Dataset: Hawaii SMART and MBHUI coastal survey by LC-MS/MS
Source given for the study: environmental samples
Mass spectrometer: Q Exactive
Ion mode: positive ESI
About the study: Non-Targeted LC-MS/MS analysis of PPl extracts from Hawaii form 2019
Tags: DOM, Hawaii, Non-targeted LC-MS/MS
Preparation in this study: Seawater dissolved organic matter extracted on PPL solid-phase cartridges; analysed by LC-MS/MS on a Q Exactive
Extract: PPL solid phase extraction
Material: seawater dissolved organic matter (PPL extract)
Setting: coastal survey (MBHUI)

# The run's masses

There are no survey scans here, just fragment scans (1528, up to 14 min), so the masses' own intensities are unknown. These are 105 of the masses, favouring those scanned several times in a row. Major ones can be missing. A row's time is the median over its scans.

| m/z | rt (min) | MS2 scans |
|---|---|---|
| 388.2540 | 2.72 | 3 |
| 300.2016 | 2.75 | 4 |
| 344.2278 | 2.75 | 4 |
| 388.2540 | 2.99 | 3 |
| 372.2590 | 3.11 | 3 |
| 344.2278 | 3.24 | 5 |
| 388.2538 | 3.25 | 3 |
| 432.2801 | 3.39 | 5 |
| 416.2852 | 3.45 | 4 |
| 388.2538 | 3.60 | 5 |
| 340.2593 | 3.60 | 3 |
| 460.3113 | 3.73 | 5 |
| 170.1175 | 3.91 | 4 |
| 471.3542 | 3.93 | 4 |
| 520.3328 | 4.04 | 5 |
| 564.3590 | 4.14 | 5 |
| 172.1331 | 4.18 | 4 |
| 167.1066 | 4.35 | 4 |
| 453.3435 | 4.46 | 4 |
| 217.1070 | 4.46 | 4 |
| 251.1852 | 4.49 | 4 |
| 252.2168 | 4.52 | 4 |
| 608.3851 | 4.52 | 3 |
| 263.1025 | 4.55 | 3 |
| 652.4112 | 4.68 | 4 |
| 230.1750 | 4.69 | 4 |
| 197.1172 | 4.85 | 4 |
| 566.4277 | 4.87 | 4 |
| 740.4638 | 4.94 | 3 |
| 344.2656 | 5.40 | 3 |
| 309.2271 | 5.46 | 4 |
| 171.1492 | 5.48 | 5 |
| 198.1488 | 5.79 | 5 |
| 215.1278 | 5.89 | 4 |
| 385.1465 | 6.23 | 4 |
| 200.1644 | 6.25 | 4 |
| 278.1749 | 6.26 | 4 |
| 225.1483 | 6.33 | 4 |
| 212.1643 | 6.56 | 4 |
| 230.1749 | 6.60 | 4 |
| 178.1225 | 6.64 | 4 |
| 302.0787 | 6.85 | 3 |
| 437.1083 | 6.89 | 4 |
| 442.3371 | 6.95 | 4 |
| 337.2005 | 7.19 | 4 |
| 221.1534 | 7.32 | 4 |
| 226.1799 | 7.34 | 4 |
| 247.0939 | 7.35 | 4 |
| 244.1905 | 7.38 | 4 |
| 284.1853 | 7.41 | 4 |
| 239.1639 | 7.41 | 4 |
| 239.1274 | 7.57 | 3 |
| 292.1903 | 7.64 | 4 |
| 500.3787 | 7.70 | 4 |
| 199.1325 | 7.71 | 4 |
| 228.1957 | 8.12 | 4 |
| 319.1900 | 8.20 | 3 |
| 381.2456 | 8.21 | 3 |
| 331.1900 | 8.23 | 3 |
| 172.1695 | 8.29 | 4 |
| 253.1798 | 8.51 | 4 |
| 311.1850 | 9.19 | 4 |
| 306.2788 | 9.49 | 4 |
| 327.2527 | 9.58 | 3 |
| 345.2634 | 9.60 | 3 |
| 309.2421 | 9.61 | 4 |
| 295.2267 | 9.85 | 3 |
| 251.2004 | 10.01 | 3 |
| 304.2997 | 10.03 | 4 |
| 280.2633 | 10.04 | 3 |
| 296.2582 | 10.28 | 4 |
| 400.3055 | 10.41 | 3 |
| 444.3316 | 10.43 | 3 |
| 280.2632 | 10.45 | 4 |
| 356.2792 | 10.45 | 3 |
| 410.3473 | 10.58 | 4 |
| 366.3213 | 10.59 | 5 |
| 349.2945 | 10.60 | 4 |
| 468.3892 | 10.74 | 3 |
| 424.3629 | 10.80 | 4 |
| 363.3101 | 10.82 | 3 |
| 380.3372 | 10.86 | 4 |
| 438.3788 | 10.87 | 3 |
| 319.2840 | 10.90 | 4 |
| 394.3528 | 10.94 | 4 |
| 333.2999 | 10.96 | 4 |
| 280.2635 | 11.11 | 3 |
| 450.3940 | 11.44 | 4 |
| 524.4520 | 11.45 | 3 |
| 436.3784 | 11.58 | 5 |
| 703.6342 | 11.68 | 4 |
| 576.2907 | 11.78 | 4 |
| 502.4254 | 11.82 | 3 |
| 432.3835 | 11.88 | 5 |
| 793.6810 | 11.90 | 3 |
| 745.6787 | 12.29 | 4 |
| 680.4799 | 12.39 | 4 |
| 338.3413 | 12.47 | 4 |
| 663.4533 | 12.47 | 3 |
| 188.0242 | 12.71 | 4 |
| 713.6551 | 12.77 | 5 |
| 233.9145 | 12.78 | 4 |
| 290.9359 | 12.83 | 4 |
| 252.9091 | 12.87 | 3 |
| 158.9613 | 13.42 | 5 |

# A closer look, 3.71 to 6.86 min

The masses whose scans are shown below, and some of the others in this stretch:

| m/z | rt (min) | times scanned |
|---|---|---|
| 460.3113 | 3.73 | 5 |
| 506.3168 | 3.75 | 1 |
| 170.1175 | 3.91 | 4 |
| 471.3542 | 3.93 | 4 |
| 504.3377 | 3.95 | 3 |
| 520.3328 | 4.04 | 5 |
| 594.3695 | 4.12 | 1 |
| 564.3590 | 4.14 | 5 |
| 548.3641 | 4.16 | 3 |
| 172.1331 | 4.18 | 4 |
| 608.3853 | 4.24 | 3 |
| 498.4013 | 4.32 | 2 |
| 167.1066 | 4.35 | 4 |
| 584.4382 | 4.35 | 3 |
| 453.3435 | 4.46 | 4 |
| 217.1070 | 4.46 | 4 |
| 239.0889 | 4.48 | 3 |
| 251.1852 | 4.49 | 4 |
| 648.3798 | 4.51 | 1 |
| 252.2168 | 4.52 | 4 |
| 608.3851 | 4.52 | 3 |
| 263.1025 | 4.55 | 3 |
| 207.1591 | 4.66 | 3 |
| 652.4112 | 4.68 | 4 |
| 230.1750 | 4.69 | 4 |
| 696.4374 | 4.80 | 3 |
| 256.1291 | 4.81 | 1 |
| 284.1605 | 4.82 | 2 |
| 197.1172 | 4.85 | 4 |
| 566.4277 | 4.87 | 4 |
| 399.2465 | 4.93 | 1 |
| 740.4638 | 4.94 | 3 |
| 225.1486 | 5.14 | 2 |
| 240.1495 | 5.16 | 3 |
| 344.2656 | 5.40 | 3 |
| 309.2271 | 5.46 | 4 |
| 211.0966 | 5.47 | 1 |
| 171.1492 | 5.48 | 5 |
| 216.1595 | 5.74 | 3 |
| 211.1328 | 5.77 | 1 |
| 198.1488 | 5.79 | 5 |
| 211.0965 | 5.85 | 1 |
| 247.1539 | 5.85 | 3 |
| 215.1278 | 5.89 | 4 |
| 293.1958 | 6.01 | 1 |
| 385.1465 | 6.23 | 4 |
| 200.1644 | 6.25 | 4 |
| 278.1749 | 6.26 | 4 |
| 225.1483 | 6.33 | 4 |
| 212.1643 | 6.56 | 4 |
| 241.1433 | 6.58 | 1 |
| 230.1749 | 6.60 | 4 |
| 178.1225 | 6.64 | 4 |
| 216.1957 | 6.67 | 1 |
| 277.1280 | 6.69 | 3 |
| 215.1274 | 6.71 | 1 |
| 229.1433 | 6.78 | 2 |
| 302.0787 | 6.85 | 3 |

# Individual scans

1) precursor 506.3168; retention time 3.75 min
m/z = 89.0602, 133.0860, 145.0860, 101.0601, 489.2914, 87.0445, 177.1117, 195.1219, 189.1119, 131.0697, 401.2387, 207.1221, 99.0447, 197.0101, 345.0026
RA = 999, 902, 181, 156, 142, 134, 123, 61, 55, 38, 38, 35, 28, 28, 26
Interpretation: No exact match. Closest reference: undecaethylene glycol, OCCOCCOCCOCCOCCOCCOCCOCCOCCOCCOCCO ([M+NH4]+ 520.3328), shifted by -14.0157 (-CH2). Ion C21H48NO12+, neutral C21H44O12. Probably one CH2 fewer (demethylated form or lower homolog); the site is not known. The link is tentative.
Peaks:
  489.2914 C21H45O12+
  177.1117 C8H17O4+
  133.0860 C6H13O3+
  131.0697 C6H11O3+
  89.0602 C4H9O2+
  87.0445 C4H7O2+

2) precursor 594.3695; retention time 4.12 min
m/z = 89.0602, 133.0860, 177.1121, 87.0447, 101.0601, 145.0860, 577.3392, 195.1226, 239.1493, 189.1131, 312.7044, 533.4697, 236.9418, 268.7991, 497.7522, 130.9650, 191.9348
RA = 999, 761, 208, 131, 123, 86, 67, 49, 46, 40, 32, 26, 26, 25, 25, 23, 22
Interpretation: Likely formula C25H52O14 ([M+NH4]+, ion C25H56NO14+). Confidence 0.97. Class: Glycerolipids.
Structure candidates for C25H52O14 [M+NH4]+, most likely first:
  0.07 OCCOCCOCCOCCOCCOCCOCC(O)COCCOCCOCCOCCOCCO (in silico)
  0.05 OCCOCCOCCOCCOCCOCCOCCOCCOCCOCCOCCOCC(O)CO (in silico)
  0.04 COC(O)COCCOCCOCCOCCOCCOCCOCCOCCOCCOCCOCCO
  0.03 OCCOCCOCCOCCOCCOCCOCCOCC(O)COCCOCCOCCOCCO (in silico)
  0.81 not listed
Peaks:
  239.1493 C10H23O6+
  195.1226 C8H19O5+
  189.1131 C9H17O4+
  177.1121 C8H17O4+
  145.0860 C7H13O3+
  133.0860 C6H13O3+
  101.0601 C5H9O2+
  89.0602 C4H9O2+
  87.0447 C4H7O2+

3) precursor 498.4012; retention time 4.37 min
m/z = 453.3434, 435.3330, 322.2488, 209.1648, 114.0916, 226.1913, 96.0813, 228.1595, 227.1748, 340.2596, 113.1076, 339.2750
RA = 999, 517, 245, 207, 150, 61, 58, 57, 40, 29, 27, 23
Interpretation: Neutral losses: C2H7N to 453.3434. Small ions: 114.0916 C6H12NO+, 96.0813 C6H10N+. No confident formula. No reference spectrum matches.

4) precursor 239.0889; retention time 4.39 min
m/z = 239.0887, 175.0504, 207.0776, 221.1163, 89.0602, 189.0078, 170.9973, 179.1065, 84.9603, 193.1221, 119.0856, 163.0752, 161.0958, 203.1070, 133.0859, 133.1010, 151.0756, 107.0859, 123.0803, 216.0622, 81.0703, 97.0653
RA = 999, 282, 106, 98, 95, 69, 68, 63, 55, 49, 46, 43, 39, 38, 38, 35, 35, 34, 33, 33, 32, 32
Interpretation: Ion formula C10H16NaO5+; adduct and structure open. This ion alone may not settle the call.

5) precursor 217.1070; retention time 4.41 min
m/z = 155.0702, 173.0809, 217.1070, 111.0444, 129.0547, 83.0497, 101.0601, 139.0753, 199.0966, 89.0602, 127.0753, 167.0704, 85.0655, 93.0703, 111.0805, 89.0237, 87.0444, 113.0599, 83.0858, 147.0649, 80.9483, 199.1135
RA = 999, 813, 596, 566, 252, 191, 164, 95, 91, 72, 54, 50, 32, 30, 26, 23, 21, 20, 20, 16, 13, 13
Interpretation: [M+H]+ of C10H16O5; best candidate, uncertain: Lactone G (AA-DEG), O=C1CCCCC(=O)OCCOCCO1. Confidence 0.62.
Structure candidates for C10H16O5 [M+H]+, most likely first:
  0.62 Lactone G (AA-DEG), O=C1CCCCC(=O)OCCOCCO1
  0.38 not listed
Peaks:
  217.1070 precursor
  199.0966 C10H15O4+
  173.0809 C8H13O4+
  167.0704 C9H11O3+
  155.0702 C8H11O3+
  139.0753 C8H11O2+
  129.0547 C6H9O3+
  127.0753 C7H11O2+
  111.0444 C6H7O2+
  101.0601 C5H9O2+
  89.0602 C4H9O2+
  83.0497 C5H7O+

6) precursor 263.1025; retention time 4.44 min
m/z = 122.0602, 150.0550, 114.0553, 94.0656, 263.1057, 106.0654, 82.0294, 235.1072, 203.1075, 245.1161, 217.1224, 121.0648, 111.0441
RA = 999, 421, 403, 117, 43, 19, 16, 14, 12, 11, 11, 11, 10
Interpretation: [M+H]+ of C13H14N2O4; best candidate, uncertain: Pukeleimide E, C=C1CC(=CC(=O)N2CC(OC)=CC2=O)N(C)C1=O. Confidence 0.67.
Structure candidates for C13H14N2O4 [M+H]+, most likely first:
  0.67 Pukeleimide E, C=C1CC(=CC(=O)N2CC(OC)=CC2=O)N(C)C1=O
  0.33 not listed
Peaks:
  263.1057 precursor
  150.0550 C8H8NO2+
  122.0602 C7H8NO+
  114.0553 C5H8NO2+
  94.0656 C6H8N+

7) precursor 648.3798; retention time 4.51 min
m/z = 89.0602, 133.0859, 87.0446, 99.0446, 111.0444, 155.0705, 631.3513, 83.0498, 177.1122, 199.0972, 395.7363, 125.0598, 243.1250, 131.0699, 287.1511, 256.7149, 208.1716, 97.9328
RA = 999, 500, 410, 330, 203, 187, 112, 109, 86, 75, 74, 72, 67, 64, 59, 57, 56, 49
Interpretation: Likely formula C28H54O15 ([M+NH4]+, ion C28H58NO15+). Confidence 0.95.
Structure candidates for C28H54O15 [M+NH4]+, most likely first:
  0.14 OCCOCCOCCOCCOCCOCCOC1COC2C(OCCOCCOCCOCCOCCO)COC12 (in silico)
  0.86 not listed
Peaks:
  199.0972 C10H15O4+
  177.1122 C8H17O4+
  155.0705 C8H11O3+
  133.0859 C6H13O3+
  131.0699 C6H11O3+
  125.0598 C7H9O2+
  111.0444 C6H7O2+
  99.0446 C5H7O2+
  89.0602 C4H9O2+
  87.0446 C4H7O2+
  83.0498 C5H7O+

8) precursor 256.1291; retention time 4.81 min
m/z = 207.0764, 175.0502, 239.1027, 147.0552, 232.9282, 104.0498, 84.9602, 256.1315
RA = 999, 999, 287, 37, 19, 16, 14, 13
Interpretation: Likely formula C11H14N2O4 ([M+NH4]+, ion C11H18N3O4+). Confidence 0.98. Class: Benzene and substituted derivatives.
Structure candidates for C11H14N2O4 [M+NH4]+, most likely first:
  0.21 Obtucarbamate A, COC(=O)Nc1ccc(C)c(NC(=O)OC)c1
  0.04 Obtucarbamate B, COC(=O)Nc1cccc(NC(=O)OC)c1C
  0.75 not listed
Peaks:
  256.1315 precursor
  239.1027 C11H15N2O4+
  207.0764 C10H11N2O3+
  175.0502 C9H7N2O2+

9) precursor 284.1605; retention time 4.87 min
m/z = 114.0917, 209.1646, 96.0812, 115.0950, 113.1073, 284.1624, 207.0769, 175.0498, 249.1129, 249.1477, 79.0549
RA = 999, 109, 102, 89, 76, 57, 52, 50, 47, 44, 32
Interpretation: Formula candidates: C13H22N3O4+ 0.86. If right, neutral C13H21N3O4, [M+H]+. If C13H22N3O4+: assigned ions: 209.1646 C12H21N2O+, 207.0769 C10H11N2O3+, 114.0917 C6H12NO+, 113.1073 C6H13N2+, 96.0812 C6H10N+. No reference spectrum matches.

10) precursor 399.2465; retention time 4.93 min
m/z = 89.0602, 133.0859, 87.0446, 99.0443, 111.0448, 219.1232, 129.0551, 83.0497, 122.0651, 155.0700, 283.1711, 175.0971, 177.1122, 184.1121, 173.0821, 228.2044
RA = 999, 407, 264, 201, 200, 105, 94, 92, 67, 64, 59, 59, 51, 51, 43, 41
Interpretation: Small ions: 129.0551 C6H9O3+, 111.0448 C6H7O2+, 99.0443 C5H7O2+, 89.0602 C4H9O2+, 87.0446 C4H7O2+, 83.0497 C5H7O+. No confident formula. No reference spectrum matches.

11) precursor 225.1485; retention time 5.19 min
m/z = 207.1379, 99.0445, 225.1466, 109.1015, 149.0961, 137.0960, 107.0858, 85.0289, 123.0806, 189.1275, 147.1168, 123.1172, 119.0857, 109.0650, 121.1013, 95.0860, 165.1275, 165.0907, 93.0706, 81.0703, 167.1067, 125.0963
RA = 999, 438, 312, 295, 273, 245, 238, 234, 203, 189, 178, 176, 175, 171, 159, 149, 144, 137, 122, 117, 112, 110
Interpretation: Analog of 7-methylidene-10-oxo-4-propan-2-ylundec-5-enoic acid (C=C(C=CC(CCC(=O)O)C(C)C)CCC(C)=O); mass difference -28.0313, -C2H4. Likely C13H20O3, observed as [M+H]+. The scaffold is a hypothesis.
Peaks:
  225.1466 precursor
  207.1379 C13H19O2+
  189.1275 C13H17O+
  167.1067 C10H15O2+
  165.1275 C11H17O+
  165.0907 C10H13O2+
  149.0961 C10H13O+
  147.1168 C11H15+
  137.0960 C9H13O+
  123.0806 C8H11O+
  119.0857 C9H11+
  109.1015 C8H13+
  109.0650 C7H9O+
  107.0858 C8H11+
  99.0445 C5H7O2+
  95.0860 C7H11+
  93.0706 C7H9+
  81.0703 C6H9+

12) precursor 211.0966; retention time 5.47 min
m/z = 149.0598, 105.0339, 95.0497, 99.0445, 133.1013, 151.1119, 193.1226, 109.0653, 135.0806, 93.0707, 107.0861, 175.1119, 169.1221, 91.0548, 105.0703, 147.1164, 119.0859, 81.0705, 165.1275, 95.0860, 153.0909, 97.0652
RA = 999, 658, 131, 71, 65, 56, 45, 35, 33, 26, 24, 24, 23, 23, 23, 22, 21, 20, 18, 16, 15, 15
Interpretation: Ion formula C11H15O4+; adduct and structure open. Confidence 1.00.
Peaks:
  149.0598 C9H9O2+
  133.1013 C10H13+
  105.0339 C7H5O+
  99.0445 C5H7O2+
  95.0497 C6H7O+

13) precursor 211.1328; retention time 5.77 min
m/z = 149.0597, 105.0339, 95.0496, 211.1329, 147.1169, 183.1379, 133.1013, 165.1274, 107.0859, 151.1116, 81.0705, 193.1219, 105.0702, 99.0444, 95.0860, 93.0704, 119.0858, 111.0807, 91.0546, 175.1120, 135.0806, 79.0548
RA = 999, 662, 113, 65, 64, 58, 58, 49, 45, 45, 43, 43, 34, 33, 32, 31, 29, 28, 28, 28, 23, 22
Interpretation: Ion formula C12H19O3+; adduct and structure open. Confidence 1.00.
Peaks:
  211.1329 precursor
  193.1219 C12H17O2+
  183.1379 C11H19O2+
  165.1274 C11H17O+
  151.1116 C10H15O+
  149.0597 C9H9O2+
  147.1169 C11H15+
  133.1013 C10H13+
  107.0859 C8H11+
  105.0339 C7H5O+
  95.0496 C6H7O+
  81.0705 C6H9+

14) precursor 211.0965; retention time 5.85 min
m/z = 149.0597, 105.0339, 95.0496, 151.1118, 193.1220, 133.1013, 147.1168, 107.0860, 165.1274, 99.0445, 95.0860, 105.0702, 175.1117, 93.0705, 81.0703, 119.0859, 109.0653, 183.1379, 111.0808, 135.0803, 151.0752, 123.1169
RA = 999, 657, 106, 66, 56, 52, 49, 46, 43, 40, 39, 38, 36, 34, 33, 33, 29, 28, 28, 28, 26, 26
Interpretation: Ion formula C11H15O4+; adduct and structure open. Confidence 1.00. Class: Benzene and substituted derivatives.
Peaks:
  149.0597 C9H9O2+
  133.1013 C10H13+
  107.0860 C8H11+
  105.0339 C7H5O+
  99.0445 C5H7O2+
  95.0496 C6H7O+

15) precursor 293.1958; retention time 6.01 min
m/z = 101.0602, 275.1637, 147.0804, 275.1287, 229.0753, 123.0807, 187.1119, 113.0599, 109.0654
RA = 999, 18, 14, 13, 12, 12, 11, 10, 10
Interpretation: Likely formula C14H28O6 ([M+H]+, ion C14H29O6+). Confidence 0.97.
Structure candidates for C14H28O6 [M+H]+, most likely first:
  0.05 CCC(=O)OCCOCCOCCOCCOC(C)C (in silico)
  0.04 CC(=O)OCC(C)OCC(C)OCC(C)OCC(C)O (in silico)
  0.03 CC(=O)OC(C)COC(C)COC(C)COC(C)CO (in silico)
  0.88 not listed
Peaks:
  101.0602 C5H9O2+

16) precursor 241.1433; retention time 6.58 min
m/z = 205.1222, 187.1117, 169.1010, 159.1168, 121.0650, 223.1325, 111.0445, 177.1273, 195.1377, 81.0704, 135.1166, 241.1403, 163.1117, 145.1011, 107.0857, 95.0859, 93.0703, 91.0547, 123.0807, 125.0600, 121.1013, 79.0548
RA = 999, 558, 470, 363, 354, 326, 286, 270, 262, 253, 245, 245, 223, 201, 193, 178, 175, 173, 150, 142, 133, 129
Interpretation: Likely formula C13H20O4 ([M+H]+, ion C13H21O4+). Confidence 0.80.
Peaks:
  223.1325 C13H19O3+
  205.1222 C13H17O2+
  195.1377 C12H19O2+
  187.1117 C13H15O+
  177.1273 C12H17O+
  169.1010 C13H13+
  163.1117 C11H15O+
  159.1168 C12H15+
  145.1011 C11H13+
  135.1166 C10H15+
  125.0600 C7H9O2+
  123.0807 C8H11O+
  121.0650 C8H9O+
  111.0445 C6H7O2+
  107.0857 C8H11+
  95.0859 C7H11+
  93.0703 C7H9+
  91.0547 C7H7+
  81.0704 C6H9+
  79.0548 C6H7+

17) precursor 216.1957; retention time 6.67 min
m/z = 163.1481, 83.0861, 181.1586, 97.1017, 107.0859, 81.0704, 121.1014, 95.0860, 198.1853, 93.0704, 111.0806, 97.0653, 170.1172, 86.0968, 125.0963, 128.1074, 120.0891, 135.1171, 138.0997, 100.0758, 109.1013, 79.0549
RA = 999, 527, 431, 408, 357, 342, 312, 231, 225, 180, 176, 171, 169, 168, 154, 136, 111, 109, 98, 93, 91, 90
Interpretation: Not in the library, but it fragments like 3-hydroxylauric acid (CCCCCCCCCC(O)CC(=O)O) offset by -0.9840 = +HN -O. That gives C12H25NO2 ([M+H]+). Likely change: O replaced by NH (such as acid to amide). The formula is firmer than the structure.
Peaks:
  198.1853 C12H24NO+
  181.1586 C12H21O+
  163.1481 C12H19+
  135.1171 C10H15+
  128.1074 C7H14NO+
  111.0806 C7H11O+
  109.1013 C8H13+
  107.0859 C8H11+
  100.0758 C5H10NO+
  97.1017 C7H13+
  97.0653 C6H9O+
  95.0860 C7H11+
  93.0704 C7H9+
  83.0861 C6H11+
  81.0704 C6H9+
  79.0549 C6H7+

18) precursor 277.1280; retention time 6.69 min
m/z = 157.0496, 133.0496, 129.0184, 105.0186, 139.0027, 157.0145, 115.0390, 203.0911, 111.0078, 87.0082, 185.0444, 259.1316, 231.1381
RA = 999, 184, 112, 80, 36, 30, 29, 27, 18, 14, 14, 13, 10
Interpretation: C12H20O7, seen as [M+H]+. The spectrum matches Triethyl citrate, CCOC(=O)CC(O)(CC(=O)OCC)C(=O)OCC (MSI level 2).
Peaks:
  203.0911 C9H15O5+
  157.0496 C7H9O4+
  133.0496 C5H9O4+
  129.0184 C5H5O4+
  115.0390 C5H7O3+
  111.0078 C5H3O3+
  105.0186 C3H5O4+
  87.0082 C3H3O3+

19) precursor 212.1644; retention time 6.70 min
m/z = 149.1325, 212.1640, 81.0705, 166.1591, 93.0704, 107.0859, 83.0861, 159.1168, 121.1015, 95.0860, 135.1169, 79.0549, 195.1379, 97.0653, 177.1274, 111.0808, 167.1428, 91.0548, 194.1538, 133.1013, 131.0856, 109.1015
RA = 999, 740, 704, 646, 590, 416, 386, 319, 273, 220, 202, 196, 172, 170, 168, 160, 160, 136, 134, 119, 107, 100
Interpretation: Ion formula C12H22NO2+; adduct and structure open. Confidence 1.00.
Peaks:
  212.1640 precursor
  195.1379 C12H19O2+
  194.1538 C12H20NO+
  177.1274 C12H17O+
  167.1428 C11H19O+
  166.1591 C11H20N+
  159.1168 C12H15+
  149.1325 C11H17+
  135.1169 C10H15+
  133.1013 C10H13+
  131.0856 C10H11+
  111.0808 C7H11O+
  109.1015 C8H13+
  107.0859 C8H11+
  97.0653 C6H9O+
  95.0860 C7H11+
  93.0704 C7H9+
  91.0548 C7H7+
  83.0861 C6H11+
  81.0705 C6H9+
  79.0549 C6H7+

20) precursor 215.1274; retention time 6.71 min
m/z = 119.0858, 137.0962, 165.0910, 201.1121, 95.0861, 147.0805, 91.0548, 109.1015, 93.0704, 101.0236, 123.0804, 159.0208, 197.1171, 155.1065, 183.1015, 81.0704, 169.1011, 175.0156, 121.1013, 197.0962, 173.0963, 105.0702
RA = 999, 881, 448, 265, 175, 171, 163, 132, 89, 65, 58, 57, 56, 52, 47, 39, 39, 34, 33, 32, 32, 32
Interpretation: Ion formula C11H19O4+; adduct and structure open. Confidence 1.00.
Peaks:
  201.1121 C10H17O4+
  197.1171 C11H17O3+
  183.1015 C10H15O3+
  165.0910 C10H13O2+
  155.1065 C9H15O2+
  147.0805 C10H11O+
  137.0962 C9H13O+
  123.0804 C8H11O+
  119.0858 C9H11+
  109.1015 C8H13+
  101.0236 C4H5O3+
  95.0861 C7H11+
  93.0704 C7H9+
  91.0548 C7H7+

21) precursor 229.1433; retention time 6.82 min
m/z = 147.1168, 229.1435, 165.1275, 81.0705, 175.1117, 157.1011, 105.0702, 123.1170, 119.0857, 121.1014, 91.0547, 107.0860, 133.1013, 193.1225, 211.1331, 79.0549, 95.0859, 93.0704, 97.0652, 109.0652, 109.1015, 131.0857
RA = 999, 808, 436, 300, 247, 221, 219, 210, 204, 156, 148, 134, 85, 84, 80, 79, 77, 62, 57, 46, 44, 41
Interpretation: C12H20O4, [M+H]+: FA 12:2;O2 or an isomer (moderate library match).
Peaks:
  229.1435 precursor
  193.1225 C12H17O2+
  175.1117 C12H15O+
  165.1275 C11H17O+
  157.1011 C12H13+
  147.1168 C11H15+
  133.1013 C10H13+
  123.1170 C9H15+
  119.0857 C9H11+
  109.1015 C8H13+
  109.0652 C7H9O+
  107.0860 C8H11+
  105.0702 C8H9+
  97.0652 C6H9O+
  95.0859 C7H11+
  93.0704 C7H9+
  91.0547 C7H7+
  81.0705 C6H9+
  79.0549 C6H7+

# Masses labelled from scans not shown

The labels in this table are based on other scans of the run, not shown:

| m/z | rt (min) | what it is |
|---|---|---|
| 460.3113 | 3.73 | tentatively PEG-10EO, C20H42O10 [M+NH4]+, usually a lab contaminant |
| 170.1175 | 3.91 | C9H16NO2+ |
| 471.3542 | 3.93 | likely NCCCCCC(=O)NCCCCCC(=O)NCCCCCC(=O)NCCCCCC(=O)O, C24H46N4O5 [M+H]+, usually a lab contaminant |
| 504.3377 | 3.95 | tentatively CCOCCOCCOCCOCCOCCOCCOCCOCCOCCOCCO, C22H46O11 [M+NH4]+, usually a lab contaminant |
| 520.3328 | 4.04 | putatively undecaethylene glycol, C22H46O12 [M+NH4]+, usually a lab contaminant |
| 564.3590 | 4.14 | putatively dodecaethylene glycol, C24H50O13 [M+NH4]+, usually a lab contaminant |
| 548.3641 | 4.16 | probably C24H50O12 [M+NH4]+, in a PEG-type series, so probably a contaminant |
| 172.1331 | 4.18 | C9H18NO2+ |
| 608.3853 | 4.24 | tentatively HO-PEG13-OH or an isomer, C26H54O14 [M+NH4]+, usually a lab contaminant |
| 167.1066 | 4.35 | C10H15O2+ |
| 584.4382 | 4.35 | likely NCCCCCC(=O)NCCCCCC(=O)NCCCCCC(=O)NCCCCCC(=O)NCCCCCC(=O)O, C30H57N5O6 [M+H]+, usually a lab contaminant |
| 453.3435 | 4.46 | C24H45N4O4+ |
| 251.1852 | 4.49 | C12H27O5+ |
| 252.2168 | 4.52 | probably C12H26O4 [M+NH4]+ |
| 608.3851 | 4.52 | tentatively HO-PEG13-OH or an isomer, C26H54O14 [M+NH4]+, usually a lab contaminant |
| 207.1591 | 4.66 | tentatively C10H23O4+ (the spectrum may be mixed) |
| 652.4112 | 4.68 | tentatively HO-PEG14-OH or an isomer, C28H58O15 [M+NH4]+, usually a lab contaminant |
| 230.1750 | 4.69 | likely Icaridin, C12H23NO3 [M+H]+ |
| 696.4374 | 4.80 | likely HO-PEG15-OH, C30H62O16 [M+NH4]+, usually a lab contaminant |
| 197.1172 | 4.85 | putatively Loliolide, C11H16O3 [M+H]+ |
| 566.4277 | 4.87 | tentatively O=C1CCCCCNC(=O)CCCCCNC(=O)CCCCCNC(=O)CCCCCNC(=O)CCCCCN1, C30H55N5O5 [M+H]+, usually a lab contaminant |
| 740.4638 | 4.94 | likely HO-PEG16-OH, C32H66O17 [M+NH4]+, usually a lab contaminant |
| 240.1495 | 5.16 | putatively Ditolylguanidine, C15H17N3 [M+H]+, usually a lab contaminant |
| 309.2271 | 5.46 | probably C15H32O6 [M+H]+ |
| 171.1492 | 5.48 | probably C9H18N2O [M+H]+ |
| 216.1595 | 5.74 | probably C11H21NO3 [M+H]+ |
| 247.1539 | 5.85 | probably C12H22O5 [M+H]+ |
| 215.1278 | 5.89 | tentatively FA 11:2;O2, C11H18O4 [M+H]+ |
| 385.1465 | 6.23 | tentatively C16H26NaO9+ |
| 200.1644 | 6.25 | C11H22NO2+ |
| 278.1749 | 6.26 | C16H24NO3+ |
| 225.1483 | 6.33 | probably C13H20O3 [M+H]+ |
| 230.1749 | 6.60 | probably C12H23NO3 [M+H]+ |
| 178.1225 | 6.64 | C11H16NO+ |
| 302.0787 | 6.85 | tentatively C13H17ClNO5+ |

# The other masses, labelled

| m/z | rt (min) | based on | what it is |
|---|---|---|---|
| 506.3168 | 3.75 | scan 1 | probably C21H44O12 [M+NH4]+ |
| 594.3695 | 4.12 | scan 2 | probably C25H52O14 [M+NH4]+ |
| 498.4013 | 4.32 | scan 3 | unassigned |
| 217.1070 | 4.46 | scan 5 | tentatively Lactone G (AA-DEG), C10H16O5 [M+H]+, usually a lab contaminant |
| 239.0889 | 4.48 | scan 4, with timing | probably [M+Na]+ of the molecule that gives 217.1070 (tentatively Lactone G (AA-DEG)), usually a lab contaminant |
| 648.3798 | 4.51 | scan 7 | probably C28H54O15 [M+NH4]+ |
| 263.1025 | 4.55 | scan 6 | tentatively Pukeleimide E, C13H14N2O4 [M+H]+ |
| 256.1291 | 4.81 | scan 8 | probably C11H14N2O4 [M+NH4]+ |
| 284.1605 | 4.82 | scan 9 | unassigned |
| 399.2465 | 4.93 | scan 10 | unassigned |
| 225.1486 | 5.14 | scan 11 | probably C13H20O3 [M+H]+ |
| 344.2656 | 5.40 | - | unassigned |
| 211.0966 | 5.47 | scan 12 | C11H15O4+ |
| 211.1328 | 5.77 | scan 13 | C12H19O3+ |
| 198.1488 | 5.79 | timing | probably [M+H-H2O]+ of the molecule that gives 216.1595 (C11H21NO3) |
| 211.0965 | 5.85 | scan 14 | C11H15O4+ |
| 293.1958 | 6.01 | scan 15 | probably C14H28O6 [M+H]+ |
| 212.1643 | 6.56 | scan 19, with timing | probably [M+H-H2O]+ of the molecule that gives 230.1749 (C12H23NO3) |
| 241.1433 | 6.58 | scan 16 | probably C13H20O4 [M+H]+ |
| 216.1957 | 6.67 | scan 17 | probably C12H25NO2 [M+H]+ |
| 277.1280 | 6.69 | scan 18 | putatively Triethyl citrate, C12H20O7 [M+H]+, usually a lab contaminant |
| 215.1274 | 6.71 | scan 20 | C11H19O4+ |
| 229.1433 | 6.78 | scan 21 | tentatively FA 12:2;O2 or an isomer, C12H20O4 [M+H]+ |

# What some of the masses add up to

- At 4.46 min, 2 masses probably come from one molecule, tentatively Lactone G (AA-DEG) (C10H16O5), usually a lab contaminant: 217.1070 [M+H]+ and 239.0889 [M+Na]+.
- At 5.74 min, 2 masses probably come from one molecule, C11H21NO3: 216.1595 [M+H]+ and 198.1488 [M+H-H2O]+.
- At 6.60 min, 2 masses probably come from one molecule, C12H23NO3: 230.1749 [M+H]+ and 212.1643 [M+H-H2O]+.